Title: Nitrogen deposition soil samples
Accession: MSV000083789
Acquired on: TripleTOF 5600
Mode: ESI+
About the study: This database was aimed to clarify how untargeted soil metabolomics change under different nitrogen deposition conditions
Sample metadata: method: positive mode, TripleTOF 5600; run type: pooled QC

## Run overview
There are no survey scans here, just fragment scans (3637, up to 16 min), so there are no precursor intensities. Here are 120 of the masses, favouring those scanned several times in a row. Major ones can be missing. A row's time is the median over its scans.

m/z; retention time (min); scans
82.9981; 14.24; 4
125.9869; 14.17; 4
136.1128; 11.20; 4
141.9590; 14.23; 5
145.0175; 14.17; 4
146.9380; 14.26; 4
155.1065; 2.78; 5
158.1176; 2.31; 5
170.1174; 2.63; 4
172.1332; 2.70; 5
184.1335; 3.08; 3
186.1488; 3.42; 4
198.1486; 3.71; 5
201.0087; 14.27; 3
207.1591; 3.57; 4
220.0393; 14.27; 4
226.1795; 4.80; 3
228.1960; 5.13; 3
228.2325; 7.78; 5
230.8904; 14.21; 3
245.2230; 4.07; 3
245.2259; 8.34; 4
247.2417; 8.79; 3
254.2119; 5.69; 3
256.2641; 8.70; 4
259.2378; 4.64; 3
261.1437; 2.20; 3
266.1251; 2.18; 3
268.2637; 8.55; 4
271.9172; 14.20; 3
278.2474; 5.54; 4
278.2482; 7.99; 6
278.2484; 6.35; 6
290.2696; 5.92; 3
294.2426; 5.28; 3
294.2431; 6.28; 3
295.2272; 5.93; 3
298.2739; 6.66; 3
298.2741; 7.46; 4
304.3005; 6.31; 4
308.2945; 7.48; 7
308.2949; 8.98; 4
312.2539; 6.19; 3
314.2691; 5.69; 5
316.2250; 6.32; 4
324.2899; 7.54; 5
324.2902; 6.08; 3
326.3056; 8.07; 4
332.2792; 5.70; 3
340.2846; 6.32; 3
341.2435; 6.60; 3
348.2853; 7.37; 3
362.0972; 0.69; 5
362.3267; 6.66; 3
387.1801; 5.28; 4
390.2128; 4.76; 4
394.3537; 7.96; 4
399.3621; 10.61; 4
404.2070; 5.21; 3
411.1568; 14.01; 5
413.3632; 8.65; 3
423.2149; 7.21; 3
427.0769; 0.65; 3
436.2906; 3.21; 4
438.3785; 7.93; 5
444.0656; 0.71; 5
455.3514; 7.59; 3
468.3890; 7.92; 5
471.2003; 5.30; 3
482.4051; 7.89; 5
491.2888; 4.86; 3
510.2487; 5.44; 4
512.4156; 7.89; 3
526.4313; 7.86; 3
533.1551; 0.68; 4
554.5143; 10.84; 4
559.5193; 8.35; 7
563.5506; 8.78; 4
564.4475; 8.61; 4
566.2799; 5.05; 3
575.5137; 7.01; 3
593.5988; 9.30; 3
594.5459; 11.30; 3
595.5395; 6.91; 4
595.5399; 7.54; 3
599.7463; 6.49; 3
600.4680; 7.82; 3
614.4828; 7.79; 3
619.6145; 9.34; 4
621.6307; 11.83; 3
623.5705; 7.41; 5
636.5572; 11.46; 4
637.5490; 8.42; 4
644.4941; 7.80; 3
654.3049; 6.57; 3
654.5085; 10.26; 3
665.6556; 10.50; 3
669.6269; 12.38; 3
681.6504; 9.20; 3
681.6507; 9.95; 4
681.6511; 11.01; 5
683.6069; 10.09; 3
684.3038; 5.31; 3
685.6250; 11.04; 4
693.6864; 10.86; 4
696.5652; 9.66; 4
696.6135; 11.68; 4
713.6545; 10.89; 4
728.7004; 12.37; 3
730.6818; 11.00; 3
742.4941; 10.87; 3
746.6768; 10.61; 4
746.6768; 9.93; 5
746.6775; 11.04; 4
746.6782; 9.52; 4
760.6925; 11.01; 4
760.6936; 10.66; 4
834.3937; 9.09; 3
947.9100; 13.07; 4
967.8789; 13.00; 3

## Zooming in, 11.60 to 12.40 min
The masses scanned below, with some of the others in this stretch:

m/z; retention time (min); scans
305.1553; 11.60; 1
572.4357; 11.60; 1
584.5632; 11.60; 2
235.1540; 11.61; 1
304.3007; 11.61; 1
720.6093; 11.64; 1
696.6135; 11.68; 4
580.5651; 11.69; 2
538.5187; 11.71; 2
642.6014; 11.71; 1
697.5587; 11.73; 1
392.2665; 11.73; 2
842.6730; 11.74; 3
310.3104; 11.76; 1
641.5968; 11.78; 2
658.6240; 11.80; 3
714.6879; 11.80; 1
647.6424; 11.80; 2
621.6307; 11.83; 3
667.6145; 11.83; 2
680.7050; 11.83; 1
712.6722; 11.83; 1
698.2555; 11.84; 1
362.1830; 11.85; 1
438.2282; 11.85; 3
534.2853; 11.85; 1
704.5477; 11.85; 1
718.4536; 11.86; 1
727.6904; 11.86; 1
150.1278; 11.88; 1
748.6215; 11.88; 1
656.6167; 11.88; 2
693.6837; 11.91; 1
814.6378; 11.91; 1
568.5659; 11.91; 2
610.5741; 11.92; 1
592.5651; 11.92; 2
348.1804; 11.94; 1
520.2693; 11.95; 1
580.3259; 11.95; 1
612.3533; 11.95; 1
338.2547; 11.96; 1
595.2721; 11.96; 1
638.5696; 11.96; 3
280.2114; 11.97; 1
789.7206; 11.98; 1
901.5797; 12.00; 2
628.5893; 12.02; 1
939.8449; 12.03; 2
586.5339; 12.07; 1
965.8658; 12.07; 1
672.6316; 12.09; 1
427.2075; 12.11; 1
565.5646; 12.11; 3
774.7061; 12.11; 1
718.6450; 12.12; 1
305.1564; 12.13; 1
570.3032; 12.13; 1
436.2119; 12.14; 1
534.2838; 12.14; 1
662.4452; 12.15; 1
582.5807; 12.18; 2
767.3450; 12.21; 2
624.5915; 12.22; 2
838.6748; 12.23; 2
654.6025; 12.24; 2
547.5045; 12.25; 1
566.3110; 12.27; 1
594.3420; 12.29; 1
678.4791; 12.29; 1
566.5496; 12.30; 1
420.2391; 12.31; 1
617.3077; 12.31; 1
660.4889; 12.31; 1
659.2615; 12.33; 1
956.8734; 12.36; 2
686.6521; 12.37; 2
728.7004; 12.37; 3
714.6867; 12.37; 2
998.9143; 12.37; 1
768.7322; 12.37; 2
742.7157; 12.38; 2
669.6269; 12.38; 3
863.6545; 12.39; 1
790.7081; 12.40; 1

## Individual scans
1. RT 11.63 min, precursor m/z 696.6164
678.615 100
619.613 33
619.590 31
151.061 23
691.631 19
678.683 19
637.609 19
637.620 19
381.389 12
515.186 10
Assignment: Best ion formula, uncertain: C42H82NO6+. A better scan would help confirm this.

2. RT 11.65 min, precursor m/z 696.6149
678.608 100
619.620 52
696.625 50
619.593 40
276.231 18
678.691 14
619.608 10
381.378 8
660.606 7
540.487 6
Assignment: Best ion formula, uncertain: C42H82NO6+. A better scan would help confirm this. (p = 0.84).
Peaks: 678.608 = C42H80NO5+; 276.231 = C18H30NO+

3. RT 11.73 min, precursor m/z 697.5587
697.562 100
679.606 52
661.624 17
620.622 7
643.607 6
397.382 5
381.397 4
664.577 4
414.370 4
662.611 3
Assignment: Likely inorganic or metal-containing ion. (p = 0.80)

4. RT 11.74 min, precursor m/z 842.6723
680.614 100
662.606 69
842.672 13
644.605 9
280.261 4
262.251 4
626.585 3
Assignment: Tentatively the lipid HexCer 42:2;O4 (C48H91NO10, [M+H]+). (p = 0.54).
Peaks: 842.672 = C48H92NO10+ precursor; 680.614 = C46H80O3+•; 662.606 = C42H80NO4+

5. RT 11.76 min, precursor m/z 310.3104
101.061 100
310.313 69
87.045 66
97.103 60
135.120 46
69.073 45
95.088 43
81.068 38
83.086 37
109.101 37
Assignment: Ion formula C20H40NO+; adduct and structure open. Some main peaks are unassigned, so the spectrum may be mixed.

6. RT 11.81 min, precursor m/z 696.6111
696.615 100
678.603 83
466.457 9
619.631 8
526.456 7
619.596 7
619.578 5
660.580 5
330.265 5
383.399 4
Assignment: Best ion formula, uncertain: C42H82NO6+. (p = 0.88).
Peaks: 696.615 = C42H82NO6+ precursor; 678.603 = C42H80NO5+; 330.265 = C18H36NO4+

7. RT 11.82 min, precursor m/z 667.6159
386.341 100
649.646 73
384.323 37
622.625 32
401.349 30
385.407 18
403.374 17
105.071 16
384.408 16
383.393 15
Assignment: Best ion formula, uncertain: C44H79N2O2+. Another ion of the same compound would help confirm this.

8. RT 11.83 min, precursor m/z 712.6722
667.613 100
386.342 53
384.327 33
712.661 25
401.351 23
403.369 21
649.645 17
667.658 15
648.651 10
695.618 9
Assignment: Precursor loses C2H7N to 667.613. Ranked ion formulas (unconfirmed): C44H91NO3P+ 0.13.

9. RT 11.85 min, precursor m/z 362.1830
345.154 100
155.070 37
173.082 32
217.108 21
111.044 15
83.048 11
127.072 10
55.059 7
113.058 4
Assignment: [M+NH4]+ of C16H24O8; best candidate, uncertain: 1,4,11,14-tetraoxacycloicosane-5,10,15,20-tetrone, O=C1CCCCC(=O)OCCOC(=O)CCCCC(=O)OCCO1. (p = 0.54). Likely class: Carboxylic acids and derivatives.
Ranked candidates for C16H24O8 [M+NH4]+: 1,4,11,14-tetraoxacycloicosane-5,10,15,20-tetrone, O=C1CCCCC(=O)OCCOC(=O)CCCCC(=O)OCCO1 0.54; 1,6,11,16-tetraoxacycloicosane-2,5,12,15-tetrone, O=C1CCC(=O)OCCCCOC(=O)CCC(=O)OCCCCO1 0.03; something else 0.43
Peaks: 345.154 = C16H25O8+; 217.108 = C10H17O5+; 173.082 = C8H13O4+; 155.070 = C8H11O3+; 111.044 = C6H7O2+; 83.048 = C5H7O+

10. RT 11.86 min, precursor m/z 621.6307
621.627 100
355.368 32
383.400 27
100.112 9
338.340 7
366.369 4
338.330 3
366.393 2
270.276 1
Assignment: C40H81N2O2+; most likely C40H80N2O2 as [M+H]+. No structure assigned. (p = 0.99). Likely class: Fatty Acyls.
Ranked candidates for C40H80N2O2 [M+H]+: CCCCCCCCCCCCCCCCCC(=O)NCCCCCCNC(=O)CCCCCCCCCCCCCCC (in silico) 0.19; N-[(5R)-5-(hexadecanoylamino)hexyl]octadecanamide, CCCCCCCCCCCCCCCCCC(=O)NCCCCC(C)NC(=O)CCCCCCCCCCCCCCC 0.07; N-[(2R)-6-(hexadecanoylamino)hexan-2-yl]octadecanamide, CCCCCCCCCCCCCCCCCC(=O)NC(C)CCCCNC(=O)CCCCCCCCCCCCCCC 0.04; something else 0.70
Peaks: 621.627 = C40H81N2O2+ precursor; 383.400 = C24H51N2O+; 355.368 = C22H47N2O+; 338.340 = C22H44NO+; 100.112 = C6H14N+

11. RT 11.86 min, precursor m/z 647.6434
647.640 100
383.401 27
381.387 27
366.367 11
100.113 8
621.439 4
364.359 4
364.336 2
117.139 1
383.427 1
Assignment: C42H83N2O2+; most likely C42H82N2O2 as [M+H]+. No structure assigned. (p = 0.95). Likely class: Fatty Acyls.
Ranked candidates for C42H82N2O2 [M+H]+: CCCCCCCCC=CCCCCCCCC(=O)NCCCCC(C)NC(=O)CCCCCCCCCCCCCCCCC 0.20; CCCCCCCCC=CCCCCCCCC(=O)NCCCCCCNC(=O)CCCCCCCCCCCCCCCCC (in silico) 0.13; something else 0.67
Peaks: 647.640 = C42H83N2O2+ precursor; 383.401 = C24H51N2O+; 381.387 = C24H49N2O+; 364.359 = C24H46NO+; 100.113 = C6H14N+

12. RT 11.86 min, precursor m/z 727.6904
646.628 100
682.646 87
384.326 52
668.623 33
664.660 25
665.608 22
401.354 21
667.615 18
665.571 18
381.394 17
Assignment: Ranked ion formulas (unconfirmed): C44H91N2O5+ 0.29.

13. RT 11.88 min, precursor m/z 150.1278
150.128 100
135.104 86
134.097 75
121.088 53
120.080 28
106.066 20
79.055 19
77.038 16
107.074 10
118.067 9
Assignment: Ion formula C10H16N+; adduct and structure open. (p = 1.00).
Peaks: 150.128 = C10H16N+ precursor; 135.104 = C9H13N+•; 134.097 = C9H12N+; 121.088 = C8H11N+•; 120.080 = C8H10N+; 107.074 = C7H9N+•; 106.066 = C7H8N+; 79.055 = C6H7+; 77.038 = C6H5+

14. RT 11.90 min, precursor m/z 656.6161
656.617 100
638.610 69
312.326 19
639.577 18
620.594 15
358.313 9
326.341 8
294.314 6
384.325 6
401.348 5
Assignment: Best ion formula, uncertain: C40H82NO5+. A better scan would help confirm this. (p = 0.81).
Peaks: 656.617 = C40H82NO5+ precursor; 638.610 = C40H80NO4+; 620.594 = C40H78NO3+; 358.313 = C24H40NO+; 326.341 = C21H44NO+; 312.326 = C20H42NO+; 294.314 = C20H40N+

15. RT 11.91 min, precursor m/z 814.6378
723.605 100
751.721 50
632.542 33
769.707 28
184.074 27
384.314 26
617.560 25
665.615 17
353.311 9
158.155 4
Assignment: Tentatively the lipid PC 38:2 (C46H88NO8P, [M+H]+). A better scan would help confirm this. (p = 0.67).
Peaks: 723.605 = C44H84O5P+; 665.615 = C45H79NO2+•; 384.314 = C22H42NO4+; 184.074 = C5H15NO4P+; 158.155 = C9H20NO+

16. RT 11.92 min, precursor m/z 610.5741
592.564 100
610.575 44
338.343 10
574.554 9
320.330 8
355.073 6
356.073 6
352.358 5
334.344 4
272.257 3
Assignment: C38H76NO4+; most likely C38H75NO4 as [M+H]+. No structure assigned. (p = 0.97).
Peaks: 610.575 = C38H76NO4+ precursor; 592.564 = C38H74NO3+; 574.554 = C38H72NO2+; 352.358 = C23H46NO+; 338.343 = C22H44NO+; 320.330 = C22H42N+

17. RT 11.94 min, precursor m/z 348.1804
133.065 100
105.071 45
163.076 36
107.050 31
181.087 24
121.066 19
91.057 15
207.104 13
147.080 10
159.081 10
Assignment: C19H26NO5+; most likely C19H22O5 as [M+NH4]+. No structure assigned. (p = 0.74).
Ranked candidates for C19H22O5 [M+NH4]+: OCC(O)COc1ccc(Cc2ccc(OCC3CO3)cc2)cc1 0.18; OCC(O)COc1ccccc1Cc1ccccc1OCC1CO1 0.06; OCC(O)COc1ccccc1Cc1ccc(OCC2CO2)cc1 0.05; something else 0.71
Peaks: 181.087 = C10H13O3+; 163.076 = C10H11O2+; 159.081 = C11H11O+; 147.080 = C10H11O+; 133.065 = C9H9O+; 107.050 = C7H7O+; 105.071 = C8H9+

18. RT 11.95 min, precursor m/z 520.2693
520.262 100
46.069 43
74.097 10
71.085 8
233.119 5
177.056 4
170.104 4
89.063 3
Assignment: Fragments with one fitting formula: 74.097 C4H12N+, 71.085 C5H11+.

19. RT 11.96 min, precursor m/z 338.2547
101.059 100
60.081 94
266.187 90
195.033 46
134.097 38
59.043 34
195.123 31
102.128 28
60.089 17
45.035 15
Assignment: Ranked ion formulas (unconfirmed): C16H36NO6+ 0.58. Assuming C16H36NO6+: fragment formulas: 195.123 C8H19O5+, 101.059 C5H9O2+.

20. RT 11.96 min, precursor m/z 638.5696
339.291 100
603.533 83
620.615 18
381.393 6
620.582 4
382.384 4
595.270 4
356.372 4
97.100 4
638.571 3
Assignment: [M+NH4]+ of DG 18:1_18:1, C39H72O5 (rule-based lipid annotation). Double-bond positions are not determined.
Peaks: 638.571 = C39H76NO5+ precursor; 603.533 = C39H71O4+; 339.291 = C21H39O3+

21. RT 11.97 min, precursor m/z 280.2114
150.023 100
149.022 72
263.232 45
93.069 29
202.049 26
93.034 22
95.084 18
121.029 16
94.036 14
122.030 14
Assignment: No confident match or formula.

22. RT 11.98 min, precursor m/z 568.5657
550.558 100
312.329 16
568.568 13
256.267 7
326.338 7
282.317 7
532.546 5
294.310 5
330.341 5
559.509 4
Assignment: C36H74NO3+; most likely C36H73NO3 as [M+H]+. No structure assigned. (p = 0.98). Likely class: Sphingolipids.
Peaks: 568.568 = C36H74NO3+ precursor; 550.558 = C36H72NO2+; 532.546 = C36H70NO+; 312.329 = C20H42NO+; 282.317 = C19H40N+

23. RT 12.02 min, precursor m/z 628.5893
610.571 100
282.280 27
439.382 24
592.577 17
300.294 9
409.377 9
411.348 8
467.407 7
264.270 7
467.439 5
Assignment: Ion formula C38H78NO5+; adduct and structure open.

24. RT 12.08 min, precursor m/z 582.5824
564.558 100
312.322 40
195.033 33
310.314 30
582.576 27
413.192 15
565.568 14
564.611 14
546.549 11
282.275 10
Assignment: Best ion formula, uncertain: C37H76NO3+. Some main peaks are unassigned, so the spectrum may be mixed.

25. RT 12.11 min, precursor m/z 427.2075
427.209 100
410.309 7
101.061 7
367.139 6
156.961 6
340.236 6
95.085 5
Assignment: Best ion formula, uncertain: C23H32NaO6+. Another ion of the same compound would help confirm this.

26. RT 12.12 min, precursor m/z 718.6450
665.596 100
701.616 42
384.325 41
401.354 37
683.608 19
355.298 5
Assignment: C44H84N3O4+; most likely C44H80N2O4 as [M+NH4]+. No structure assigned. (p = 0.72).
Peaks: 701.616 = C44H81N2O4+; 683.608 = C44H79N2O3+; 665.596 = C44H77N2O2+; 401.354 = C26H45N2O+

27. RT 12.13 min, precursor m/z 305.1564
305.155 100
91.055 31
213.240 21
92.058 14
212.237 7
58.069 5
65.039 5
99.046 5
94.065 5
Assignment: Fragments with one fitting formula: 94.065 C6H8N+, 91.055 C7H7+, 65.039 C5H5+.

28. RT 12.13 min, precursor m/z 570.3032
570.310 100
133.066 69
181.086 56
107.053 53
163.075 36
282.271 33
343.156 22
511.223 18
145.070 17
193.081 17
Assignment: No annotation.

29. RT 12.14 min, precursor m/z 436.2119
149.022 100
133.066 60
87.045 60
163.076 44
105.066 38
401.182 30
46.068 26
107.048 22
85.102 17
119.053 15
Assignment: Fragments with one fitting formula: 87.045 C4H7O2+, 85.102 C6H13+.

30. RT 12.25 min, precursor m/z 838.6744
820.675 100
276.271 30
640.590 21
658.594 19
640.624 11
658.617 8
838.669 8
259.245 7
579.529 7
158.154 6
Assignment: Ion formula C49H92NO9+; adduct and structure open. A better scan would help confirm this.

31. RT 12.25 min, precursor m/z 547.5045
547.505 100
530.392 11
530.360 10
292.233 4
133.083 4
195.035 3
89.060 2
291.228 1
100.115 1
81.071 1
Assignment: Fragments with one fitting formula: 89.060 C4H9O2+, 81.071 C6H9+.

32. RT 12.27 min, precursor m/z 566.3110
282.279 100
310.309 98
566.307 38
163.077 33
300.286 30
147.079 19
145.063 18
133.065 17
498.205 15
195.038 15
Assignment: Unassigned.

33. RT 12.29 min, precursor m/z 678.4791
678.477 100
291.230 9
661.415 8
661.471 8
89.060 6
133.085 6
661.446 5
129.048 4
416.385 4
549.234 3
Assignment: Best ion formula, uncertain: C35H68NO11+.

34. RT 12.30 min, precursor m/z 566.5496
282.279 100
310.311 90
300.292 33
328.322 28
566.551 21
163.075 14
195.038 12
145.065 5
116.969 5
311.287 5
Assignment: C36H72NO3+; most likely C36H71NO3 as [M+H]+. No structure assigned. (p = 0.96). Likely class: Fatty Acyls.
Ranked candidates for C36H71NO3 [M+H]+: N-hexadecanoyl-N-(2-hydroxyethyl)octadecanamide, CCCCCCCCCCCCCCCCCC(=O)N(CCO)C(=O)CCCCCCCCCCCCCCC 0.06; CCCCCCCCCCCCCCCCCC(=O)NCCOC(=O)CCCCCCCCCCCCCCC (in silico) 0.03; CCCCCCCCCCCCCCCCCC(=O)OCCNC(=O)CCCCCCCCCCCCCCC (in silico) 0.03; something else 0.88
Peaks: 566.551 = C36H72NO3+ precursor; 328.322 = C20H42NO2+; 310.311 = C20H40NO+; 300.292 = C18H38NO2+; 282.279 = C18H36NO+

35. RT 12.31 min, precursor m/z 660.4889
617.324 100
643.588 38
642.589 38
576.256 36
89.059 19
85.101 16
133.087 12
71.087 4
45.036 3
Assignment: Fragments with one fitting formula: 89.059 C4H9O2+, 85.101 C6H13+.

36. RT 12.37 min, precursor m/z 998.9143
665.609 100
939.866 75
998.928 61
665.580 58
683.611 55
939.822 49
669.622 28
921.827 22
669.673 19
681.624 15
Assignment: Best ion formula, uncertain: C64H120NO6+. (p = 0.79).
Peaks: 939.866 = C61H113NO5+•; 921.827 = C61H109O5+; 681.624 = C46H81O3+; 669.673 = C43H89O4+; 669.622 = C45H81O3+; 665.609 = C42H81O5+

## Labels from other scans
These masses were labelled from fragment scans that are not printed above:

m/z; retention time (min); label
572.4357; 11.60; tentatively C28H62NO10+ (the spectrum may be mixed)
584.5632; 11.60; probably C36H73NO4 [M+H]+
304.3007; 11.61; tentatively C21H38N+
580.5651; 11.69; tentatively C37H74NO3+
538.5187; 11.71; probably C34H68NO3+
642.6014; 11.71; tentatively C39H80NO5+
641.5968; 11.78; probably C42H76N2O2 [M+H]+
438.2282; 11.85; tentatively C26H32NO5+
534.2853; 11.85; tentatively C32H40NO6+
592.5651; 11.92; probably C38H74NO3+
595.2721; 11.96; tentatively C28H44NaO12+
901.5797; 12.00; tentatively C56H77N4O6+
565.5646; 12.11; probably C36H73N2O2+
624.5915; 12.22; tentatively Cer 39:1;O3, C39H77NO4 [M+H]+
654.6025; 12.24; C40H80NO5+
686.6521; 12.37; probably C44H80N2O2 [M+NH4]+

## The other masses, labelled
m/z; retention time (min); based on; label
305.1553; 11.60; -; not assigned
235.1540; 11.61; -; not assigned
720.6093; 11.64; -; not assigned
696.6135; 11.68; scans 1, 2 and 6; tentatively C42H82NO6+
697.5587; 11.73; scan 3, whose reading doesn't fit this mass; not assigned
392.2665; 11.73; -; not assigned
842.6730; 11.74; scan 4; tentatively HexCer 42:2;O4, C48H91NO10 [M+H]+
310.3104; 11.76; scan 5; probably C20H40NO+ (the spectrum may be mixed)
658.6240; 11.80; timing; probably [M+NH4]+ of the molecule that gives 641.5968 (C42H76N2O2)
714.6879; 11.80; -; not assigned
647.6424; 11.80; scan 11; probably C42H82N2O2 [M+H]+
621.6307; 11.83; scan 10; probably C40H80N2O2 [M+H]+
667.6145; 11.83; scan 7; tentatively C44H79N2O2+
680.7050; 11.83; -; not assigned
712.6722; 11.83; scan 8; not assigned
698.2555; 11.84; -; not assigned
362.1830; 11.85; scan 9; tentatively 1,4,11,14-tetraoxacycloicosane-5,10,15,20-tetrone, C16H24O8 [M+NH4]+, usually a lab contaminant
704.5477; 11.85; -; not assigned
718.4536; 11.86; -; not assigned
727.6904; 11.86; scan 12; not assigned
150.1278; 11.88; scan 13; C10H16N+
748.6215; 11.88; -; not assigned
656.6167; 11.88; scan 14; tentatively C40H82NO5+
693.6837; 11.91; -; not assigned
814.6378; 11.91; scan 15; tentatively PC 38:2, C46H88NO8P [M+H]+
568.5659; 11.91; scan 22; probably C36H73NO3 [M+H]+
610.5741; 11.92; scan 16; probably C38H75NO4 [M+H]+
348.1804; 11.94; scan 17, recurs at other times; probably C19H22O5 [M+NH4]+ (perhaps background, or a peak's tail)
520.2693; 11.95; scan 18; not assigned
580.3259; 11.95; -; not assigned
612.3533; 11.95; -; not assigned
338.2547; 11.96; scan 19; not assigned
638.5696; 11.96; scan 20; DG 18:1_18:1, C39H72O5 [M+NH4]+
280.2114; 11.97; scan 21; not assigned
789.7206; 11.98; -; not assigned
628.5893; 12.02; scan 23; probably C38H78NO5+
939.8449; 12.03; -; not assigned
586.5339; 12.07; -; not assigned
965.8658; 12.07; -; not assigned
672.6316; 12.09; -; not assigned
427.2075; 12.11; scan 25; tentatively C23H32NaO6+
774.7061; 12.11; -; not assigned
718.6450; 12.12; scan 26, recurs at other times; probably C44H80N2O4 [M+NH4]+ (perhaps background, or a peak's tail)
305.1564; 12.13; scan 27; not assigned
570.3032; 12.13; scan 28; not assigned
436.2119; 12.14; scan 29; not assigned
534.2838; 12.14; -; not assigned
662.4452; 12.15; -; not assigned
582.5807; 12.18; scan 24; tentatively C37H76NO3+ (the spectrum may be mixed)
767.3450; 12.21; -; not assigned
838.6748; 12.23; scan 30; probably C49H92NO9+
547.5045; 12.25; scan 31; not assigned
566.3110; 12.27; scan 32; not assigned
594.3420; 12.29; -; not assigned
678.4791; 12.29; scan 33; tentatively C35H68NO11+
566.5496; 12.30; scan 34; probably C36H71NO3 [M+H]+
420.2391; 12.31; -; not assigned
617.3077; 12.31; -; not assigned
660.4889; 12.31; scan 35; not assigned
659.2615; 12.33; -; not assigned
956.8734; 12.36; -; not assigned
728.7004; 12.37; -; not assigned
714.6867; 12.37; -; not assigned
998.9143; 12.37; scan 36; tentatively C64H120NO6+
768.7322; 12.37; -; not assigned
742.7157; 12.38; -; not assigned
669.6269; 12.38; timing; probably [M+H]+ of the molecule that gives 686.6521 (C44H80N2O2)
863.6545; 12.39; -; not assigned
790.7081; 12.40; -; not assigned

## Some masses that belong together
- At 11.78 min, 2 masses probably come from one molecule, C42H76N2O2: 641.5968 [M+H]+ and 658.6240 [M+NH4]+.
- At 12.37 min, 2 masses probably come from one molecule, C44H80N2O2: 686.6521 [M+NH4]+ and 669.6269 [M+H]+.